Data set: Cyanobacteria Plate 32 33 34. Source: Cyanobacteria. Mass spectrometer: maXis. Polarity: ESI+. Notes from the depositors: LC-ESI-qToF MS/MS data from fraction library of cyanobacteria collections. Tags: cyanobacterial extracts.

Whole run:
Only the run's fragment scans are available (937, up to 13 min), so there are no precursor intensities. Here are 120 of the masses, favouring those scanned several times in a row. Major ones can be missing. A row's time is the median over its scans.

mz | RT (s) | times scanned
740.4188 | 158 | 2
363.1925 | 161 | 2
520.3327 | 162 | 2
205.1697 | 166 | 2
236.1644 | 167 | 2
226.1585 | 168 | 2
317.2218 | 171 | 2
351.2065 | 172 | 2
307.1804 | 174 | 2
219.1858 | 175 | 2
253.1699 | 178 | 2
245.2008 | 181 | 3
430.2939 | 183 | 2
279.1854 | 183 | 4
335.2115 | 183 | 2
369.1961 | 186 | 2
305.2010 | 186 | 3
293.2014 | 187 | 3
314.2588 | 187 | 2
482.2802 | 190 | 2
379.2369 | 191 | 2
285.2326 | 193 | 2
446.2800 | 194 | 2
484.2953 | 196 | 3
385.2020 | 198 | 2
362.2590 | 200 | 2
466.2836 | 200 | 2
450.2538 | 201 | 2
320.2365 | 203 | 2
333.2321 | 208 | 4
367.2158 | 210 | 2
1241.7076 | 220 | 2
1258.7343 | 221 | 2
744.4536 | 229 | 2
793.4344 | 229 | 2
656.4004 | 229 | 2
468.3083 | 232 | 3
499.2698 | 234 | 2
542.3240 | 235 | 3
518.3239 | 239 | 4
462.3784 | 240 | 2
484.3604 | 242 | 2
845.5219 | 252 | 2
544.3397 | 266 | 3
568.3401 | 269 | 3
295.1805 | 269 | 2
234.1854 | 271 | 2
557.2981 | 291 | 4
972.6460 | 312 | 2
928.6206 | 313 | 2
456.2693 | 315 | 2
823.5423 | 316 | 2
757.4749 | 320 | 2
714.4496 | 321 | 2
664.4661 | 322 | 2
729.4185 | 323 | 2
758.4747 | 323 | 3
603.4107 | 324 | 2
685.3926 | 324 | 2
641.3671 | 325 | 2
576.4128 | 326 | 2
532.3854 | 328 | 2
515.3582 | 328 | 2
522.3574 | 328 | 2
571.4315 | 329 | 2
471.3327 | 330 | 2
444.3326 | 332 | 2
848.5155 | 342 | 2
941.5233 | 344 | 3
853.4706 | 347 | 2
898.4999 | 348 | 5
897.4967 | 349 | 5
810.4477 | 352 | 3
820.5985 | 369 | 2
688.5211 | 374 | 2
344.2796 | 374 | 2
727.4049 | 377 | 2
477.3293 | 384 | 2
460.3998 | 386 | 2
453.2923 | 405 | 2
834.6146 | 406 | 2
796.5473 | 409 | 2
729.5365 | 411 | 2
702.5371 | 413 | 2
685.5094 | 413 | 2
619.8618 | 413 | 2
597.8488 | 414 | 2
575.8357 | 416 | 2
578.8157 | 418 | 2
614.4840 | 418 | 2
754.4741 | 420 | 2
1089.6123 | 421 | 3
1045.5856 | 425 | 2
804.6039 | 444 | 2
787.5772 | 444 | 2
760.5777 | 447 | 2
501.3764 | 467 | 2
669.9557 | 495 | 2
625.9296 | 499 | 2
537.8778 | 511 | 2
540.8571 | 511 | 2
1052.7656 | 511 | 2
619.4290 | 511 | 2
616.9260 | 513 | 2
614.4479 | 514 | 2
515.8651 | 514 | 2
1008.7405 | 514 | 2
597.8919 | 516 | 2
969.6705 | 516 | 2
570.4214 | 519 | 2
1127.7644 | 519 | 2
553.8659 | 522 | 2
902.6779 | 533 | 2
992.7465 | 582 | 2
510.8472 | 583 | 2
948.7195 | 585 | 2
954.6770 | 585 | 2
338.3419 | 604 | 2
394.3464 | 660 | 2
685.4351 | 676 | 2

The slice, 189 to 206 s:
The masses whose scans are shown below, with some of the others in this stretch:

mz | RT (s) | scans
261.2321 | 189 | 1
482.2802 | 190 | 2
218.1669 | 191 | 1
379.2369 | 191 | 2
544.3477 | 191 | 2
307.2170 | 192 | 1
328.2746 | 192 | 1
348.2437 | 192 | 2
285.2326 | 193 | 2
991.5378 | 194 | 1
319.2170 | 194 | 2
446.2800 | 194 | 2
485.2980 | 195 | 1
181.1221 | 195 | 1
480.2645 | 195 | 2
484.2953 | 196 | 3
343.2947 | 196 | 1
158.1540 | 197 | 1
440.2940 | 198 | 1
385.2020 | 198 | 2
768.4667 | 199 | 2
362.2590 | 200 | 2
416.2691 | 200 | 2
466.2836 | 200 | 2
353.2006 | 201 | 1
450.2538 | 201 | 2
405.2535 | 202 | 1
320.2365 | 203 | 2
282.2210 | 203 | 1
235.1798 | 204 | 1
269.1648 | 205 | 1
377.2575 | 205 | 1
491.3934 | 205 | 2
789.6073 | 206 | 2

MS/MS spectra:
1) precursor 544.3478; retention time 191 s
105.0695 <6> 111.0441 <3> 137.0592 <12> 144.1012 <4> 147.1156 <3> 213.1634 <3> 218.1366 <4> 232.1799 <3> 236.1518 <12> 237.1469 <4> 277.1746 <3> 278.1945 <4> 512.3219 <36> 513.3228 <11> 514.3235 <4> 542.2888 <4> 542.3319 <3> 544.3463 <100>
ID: Losses from the precursor: CH4O to 512.3219. Fragments with one fitting formula: 105.0695 C8H9+.

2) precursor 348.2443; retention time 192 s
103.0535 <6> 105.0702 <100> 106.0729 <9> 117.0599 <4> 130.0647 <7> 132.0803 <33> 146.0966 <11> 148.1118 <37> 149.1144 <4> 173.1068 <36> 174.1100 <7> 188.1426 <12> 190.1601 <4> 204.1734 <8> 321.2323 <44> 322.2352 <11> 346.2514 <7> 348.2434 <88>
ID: Likely formula C23H29N3 ([M+H]+, ion C23H30N3+).
Peaks:
- 103.0535 C8H7+
- 105.0702 C8H9+
- 130.0647 C9H8N+
- 132.0803 C9H10N+
- 146.0966 C10H12N+
- 148.1118 C10H14N+
- 173.1068 C11H13N2+ loss of C12H17N
- 188.1426 C13H18N+ loss of C10H12N2
- 190.1601 C13H20N+ loss of C10H10N2
- 204.1734 C14H22N+ loss of C9H8N2
- 321.2323 C22H29N2+ loss of HCN
- 348.2434 precursor

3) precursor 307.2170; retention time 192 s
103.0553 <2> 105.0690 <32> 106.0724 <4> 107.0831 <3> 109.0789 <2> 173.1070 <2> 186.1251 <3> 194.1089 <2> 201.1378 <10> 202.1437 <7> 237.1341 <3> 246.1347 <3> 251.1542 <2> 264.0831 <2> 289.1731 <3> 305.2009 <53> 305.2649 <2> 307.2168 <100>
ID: Likely formula C21H26N2 ([M+H]+, ion C21H27N2+).

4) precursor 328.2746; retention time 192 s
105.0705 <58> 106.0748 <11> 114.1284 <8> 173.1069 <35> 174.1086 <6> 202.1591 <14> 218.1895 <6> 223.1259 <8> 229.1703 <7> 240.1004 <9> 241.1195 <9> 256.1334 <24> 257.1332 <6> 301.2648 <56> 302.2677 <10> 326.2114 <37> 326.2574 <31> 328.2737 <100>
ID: Losses from the precursor: HCN to 301.2648. Fragments with one fitting formula: 173.1069 C11H13N2+, 114.1284 C7H16N+, 105.0705 C8H9+.

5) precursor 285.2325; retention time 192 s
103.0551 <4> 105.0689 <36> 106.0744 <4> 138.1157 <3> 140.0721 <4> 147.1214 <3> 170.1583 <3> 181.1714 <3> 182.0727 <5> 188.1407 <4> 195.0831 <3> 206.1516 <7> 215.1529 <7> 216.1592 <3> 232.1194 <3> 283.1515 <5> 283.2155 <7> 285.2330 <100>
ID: Likely formula C19H28N2 ([M+H]+, ion C19H29N2+).
Peaks:
- 103.0551 C8H7+ loss of C11H22N2
- 105.0689 C8H9+ loss of C11H20N2
- 215.1529 C14H19N2+ loss of C5H10
- 285.2330 precursor

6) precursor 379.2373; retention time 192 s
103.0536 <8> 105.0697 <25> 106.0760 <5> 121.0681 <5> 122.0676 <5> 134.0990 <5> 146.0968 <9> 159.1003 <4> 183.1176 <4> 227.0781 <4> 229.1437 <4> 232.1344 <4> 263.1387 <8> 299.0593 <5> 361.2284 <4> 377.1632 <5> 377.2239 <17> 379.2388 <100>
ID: Ion formula probably C24H31N2O2+.

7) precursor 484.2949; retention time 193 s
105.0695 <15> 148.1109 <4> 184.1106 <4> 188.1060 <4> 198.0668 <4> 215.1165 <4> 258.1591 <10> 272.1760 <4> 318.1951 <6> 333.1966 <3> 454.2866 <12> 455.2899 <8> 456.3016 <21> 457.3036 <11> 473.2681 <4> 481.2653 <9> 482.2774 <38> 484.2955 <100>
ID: Losses from the precursor: CO to 456.3016. Fragments with one fitting formula: 105.0695 C8H9+.

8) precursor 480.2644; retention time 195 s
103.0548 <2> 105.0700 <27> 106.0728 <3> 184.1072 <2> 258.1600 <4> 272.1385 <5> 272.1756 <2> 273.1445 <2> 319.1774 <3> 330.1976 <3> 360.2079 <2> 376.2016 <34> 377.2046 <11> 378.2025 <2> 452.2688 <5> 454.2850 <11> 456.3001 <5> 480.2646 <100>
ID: Ion formula probably C31H34N3O2+.
Peaks:
- 103.0548 C8H7+
- 105.0700 C8H9+
- 184.1072 C8H14N3O2+
- 258.1600 C15H20N3O+
- 272.1385 C15H18N3O2+
- 272.1756 C16H22N3O+
- 360.2079 C23H26N3O+ loss of C8H8O
- 376.2016 C23H26N3O2+ loss of C8H8
- 452.2688 C30H34N3O+ loss of CO
- 480.2646 precursor

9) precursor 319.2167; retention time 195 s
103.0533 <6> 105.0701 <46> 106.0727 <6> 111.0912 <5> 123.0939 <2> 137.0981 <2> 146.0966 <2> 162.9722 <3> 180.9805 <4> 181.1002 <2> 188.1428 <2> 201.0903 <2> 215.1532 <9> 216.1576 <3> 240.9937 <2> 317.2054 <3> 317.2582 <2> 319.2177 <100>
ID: Likely formula C22H26N2 ([M+H]+, ion C22H27N2+). A better scan would help confirm this.
Peaks:
- 103.0533 C8H7+
- 105.0701 C8H9+
- 111.0912 C6H11N2+
- 188.1428 C13H18N+ loss of C9H9N
- 215.1532 C14H19N2+ loss of C8H8
- 319.2177 precursor

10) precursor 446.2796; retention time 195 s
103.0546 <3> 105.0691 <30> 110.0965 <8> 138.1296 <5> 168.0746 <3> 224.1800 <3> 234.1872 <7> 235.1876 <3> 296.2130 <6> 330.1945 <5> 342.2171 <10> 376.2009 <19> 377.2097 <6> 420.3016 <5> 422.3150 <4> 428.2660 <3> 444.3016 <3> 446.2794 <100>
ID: Ion formula probably C28H36N3O2+.
Peaks:
- 103.0546 C8H7+
- 105.0691 C8H9+
- 110.0965 C7H12N+
- 296.2130 C19H26N3+ loss of C9H10O2
- 330.1945 C22H24N3+ loss of C6H12O2
- 342.2171 C20H28N3O2+ loss of C8H8
- 376.2009 C23H26N3O2+ loss of C5H10
- 377.2097 C23H27N3O2+•
- 446.2794 precursor

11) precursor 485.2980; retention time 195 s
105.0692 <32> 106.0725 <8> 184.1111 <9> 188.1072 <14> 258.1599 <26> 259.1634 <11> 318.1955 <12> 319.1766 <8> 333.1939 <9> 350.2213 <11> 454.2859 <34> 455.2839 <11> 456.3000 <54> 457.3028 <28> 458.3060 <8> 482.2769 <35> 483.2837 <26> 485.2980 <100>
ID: Losses from the precursor: CO to 457.3028. Fragments with one fitting formula: 105.0692 C8H9+.

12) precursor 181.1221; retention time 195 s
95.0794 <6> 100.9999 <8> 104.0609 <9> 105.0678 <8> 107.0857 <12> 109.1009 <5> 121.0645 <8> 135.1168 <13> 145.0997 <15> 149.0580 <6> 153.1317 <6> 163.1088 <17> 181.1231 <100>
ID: Likely formula C11H16O2 ([M+H]+, ion C11H17O2+).

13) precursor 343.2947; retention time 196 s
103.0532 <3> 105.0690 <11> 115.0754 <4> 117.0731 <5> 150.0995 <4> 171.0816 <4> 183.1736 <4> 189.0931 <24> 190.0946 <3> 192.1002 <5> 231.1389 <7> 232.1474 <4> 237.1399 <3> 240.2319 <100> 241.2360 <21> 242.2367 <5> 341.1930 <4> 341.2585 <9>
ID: Composition C19H39N2O3+; not identified further. Class: Carboxylic acids and derivatives.
Peaks:
- 105.0690 C8H9+
- 115.0754 C6H11O2+
- 240.2319 C15H30NO+ loss of C4H9NO2

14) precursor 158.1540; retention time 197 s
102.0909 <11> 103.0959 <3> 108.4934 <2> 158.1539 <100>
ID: Likely formula C9H19NO ([M+H]+, ion C9H20NO+).
Peaks:
- 102.0909 C5H12NO+ loss of C4H8
- 158.1539 precursor
Chance of each structure for C9H19NO [M+H]+:
- N-(2-methylpropyl)pentanamide, CCCCC(=O)NCC(C)C (6%)
- N,N-dibutylformamide, CCCCN(C=O)CCCC (3%)
- 3-methyl-N-(2-methylpropyl)butanamide, CC(C)CNC(=O)CC(C)C (3%)
- something else (88%)

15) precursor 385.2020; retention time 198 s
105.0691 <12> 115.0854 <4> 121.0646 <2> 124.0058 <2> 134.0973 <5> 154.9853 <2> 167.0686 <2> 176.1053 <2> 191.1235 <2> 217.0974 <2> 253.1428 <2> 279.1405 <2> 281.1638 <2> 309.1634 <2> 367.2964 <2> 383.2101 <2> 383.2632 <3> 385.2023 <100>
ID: Fragments with one fitting formula: 134.0973 C9H12N+, 115.0854 C5H11N2O+, 105.0691 C8H9+.

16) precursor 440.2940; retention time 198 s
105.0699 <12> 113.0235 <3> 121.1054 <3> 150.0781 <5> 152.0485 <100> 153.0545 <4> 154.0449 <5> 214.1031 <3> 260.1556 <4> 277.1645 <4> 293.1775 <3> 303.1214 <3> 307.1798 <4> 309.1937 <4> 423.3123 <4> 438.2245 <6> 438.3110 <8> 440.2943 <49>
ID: Ion formula probably C23H42N3O3S+.
Peaks:
- 105.0699 C8H9+
- 440.2943 precursor
Chance of each structure for C23H41N3O3S [M+H]+:
- agelasidine D, CC(=CCCC(=CCS(=O)(=O)CCNC(=N)N)CO)CCC1(C)C(C)=CCCC1C (35%)
- something else (65%)

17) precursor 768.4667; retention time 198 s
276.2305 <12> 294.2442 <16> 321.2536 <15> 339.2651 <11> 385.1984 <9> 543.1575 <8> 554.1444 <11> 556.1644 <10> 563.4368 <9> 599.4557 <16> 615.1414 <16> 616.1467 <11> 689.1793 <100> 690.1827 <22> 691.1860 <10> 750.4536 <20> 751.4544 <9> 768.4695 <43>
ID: Losses from the precursor: H2O to 750.4536.

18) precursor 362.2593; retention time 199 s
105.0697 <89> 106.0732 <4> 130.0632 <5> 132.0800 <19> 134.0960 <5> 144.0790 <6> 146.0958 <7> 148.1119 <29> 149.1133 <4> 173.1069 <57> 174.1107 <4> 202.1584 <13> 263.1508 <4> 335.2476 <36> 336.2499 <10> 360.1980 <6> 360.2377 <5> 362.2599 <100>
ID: Composition C24H32N3+; not identified further.
Peaks:
- 105.0697 C8H9+
- 132.0800 C9H10N+
- 134.0960 C9H12N+
- 146.0958 C10H12N+
- 148.1119 C10H14N+
- 173.1069 C11H13N2+ loss of C13H19N
- 202.1584 C14H20N+ loss of C10H12N2
- 335.2476 C23H31N2+ loss of HCN
- 362.2599 precursor

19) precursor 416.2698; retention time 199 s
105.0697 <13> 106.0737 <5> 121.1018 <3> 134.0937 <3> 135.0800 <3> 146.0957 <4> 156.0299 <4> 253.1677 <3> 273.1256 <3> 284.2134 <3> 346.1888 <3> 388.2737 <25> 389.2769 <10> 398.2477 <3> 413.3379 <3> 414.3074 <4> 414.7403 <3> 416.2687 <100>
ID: Ion formula probably C27H34N3O+.
Peaks:
- 105.0697 C8H9+
- 121.1018 C9H13+
- 135.0800 C9H11O+
- 146.0957 C10H12N+
- 346.1888 C22H24N3O+ loss of C5H10
- 388.2737 C26H34N3+ loss of CO
- 416.2687 precursor

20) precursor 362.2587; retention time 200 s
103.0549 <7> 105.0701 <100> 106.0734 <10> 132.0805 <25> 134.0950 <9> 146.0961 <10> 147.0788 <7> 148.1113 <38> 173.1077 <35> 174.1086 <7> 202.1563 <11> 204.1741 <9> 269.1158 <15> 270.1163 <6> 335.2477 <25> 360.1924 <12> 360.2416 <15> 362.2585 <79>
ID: Composition C24H32N3+; not identified further.
Peaks:
- 103.0549 C8H7+
- 105.0701 C8H9+
- 132.0805 C9H10N+
- 146.0961 C10H12N+
- 148.1113 C10H14N+
- 173.1077 C11H13N2+ loss of C13H19N
- 204.1741 C14H22N+ loss of C10H10N2
- 335.2477 C23H31N2+ loss of HCN
- 362.2585 precursor

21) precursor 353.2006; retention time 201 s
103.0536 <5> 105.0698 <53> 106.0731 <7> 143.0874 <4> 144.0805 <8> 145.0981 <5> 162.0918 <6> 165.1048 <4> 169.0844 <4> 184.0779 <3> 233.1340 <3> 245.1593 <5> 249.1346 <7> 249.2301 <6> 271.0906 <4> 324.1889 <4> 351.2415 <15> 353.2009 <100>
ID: Fragments with one fitting formula: 144.0805 C10H10N+, 105.0698 C8H9+, 103.0536 C8H7+.

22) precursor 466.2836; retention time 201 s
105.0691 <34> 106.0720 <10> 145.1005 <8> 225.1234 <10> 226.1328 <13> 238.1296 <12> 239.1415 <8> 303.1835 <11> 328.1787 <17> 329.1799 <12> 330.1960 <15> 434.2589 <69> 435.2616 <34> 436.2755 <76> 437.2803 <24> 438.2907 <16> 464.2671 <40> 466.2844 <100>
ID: Losses from the precursor: CH4O to 434.2589. Fragments with one fitting formula: 145.1005 C11H13+, 105.0691 C8H9+.

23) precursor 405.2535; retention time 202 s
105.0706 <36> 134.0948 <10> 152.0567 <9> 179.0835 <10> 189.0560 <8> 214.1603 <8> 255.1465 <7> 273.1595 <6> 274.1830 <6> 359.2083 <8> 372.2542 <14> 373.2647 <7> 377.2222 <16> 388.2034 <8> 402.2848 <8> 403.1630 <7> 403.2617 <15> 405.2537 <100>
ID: Losses from the precursor: C2H4 to 377.2222. Fragments with one fitting formula: 105.0706 C8H9+.

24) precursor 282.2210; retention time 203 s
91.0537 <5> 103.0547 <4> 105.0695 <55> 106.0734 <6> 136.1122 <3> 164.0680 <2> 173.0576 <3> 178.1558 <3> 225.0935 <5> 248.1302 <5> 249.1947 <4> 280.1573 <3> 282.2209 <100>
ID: Formula candidates: C20H28N+, score 0.72. The first would be C20H27N as [M+H]+. If C20H28N+: fragments: 136.1122 C9H14N+, 105.0695 C8H9+, 103.0547 C8H7+, 91.0537 C7H7+.

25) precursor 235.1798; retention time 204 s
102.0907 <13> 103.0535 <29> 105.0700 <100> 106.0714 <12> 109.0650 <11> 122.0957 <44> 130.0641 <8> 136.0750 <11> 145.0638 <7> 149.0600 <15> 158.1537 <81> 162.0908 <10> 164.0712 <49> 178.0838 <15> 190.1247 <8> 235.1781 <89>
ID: Fragments with one fitting formula: 122.0957 C8H12N+, 105.0700 C8H9+, 103.0535 C8H7+.

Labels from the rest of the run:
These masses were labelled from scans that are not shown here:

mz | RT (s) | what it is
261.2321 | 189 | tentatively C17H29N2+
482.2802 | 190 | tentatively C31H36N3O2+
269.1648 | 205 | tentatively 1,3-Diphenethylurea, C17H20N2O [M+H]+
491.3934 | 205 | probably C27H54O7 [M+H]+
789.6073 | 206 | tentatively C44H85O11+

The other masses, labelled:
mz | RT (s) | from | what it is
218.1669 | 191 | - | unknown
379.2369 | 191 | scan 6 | tentatively C24H31N2O2+
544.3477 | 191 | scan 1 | unknown
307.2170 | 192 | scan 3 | probably C21H26N2 [M+H]+
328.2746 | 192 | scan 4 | unknown
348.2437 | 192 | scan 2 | probably C23H29N3 [M+H]+
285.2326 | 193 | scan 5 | probably C19H28N2 [M+H]+
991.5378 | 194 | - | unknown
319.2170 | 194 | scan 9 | probably C22H26N2 [M+H]+
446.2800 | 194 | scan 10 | tentatively C28H36N3O2+
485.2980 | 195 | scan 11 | unknown
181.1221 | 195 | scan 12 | probably C11H16O2 [M+H]+
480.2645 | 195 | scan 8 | tentatively C31H34N3O2+
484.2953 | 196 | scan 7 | unknown
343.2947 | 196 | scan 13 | C19H39N2O3+
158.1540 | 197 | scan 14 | probably C9H19NO [M+H]+
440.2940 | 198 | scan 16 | tentatively C23H42N3O3S+
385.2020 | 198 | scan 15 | unknown
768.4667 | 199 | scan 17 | unknown
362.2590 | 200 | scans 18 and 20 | C24H32N3+
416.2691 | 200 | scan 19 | tentatively C27H34N3O+
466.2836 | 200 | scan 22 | unknown
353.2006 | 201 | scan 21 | unknown
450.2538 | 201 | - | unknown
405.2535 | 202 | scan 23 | unknown
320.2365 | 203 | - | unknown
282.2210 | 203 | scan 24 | unknown
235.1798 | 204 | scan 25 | unknown
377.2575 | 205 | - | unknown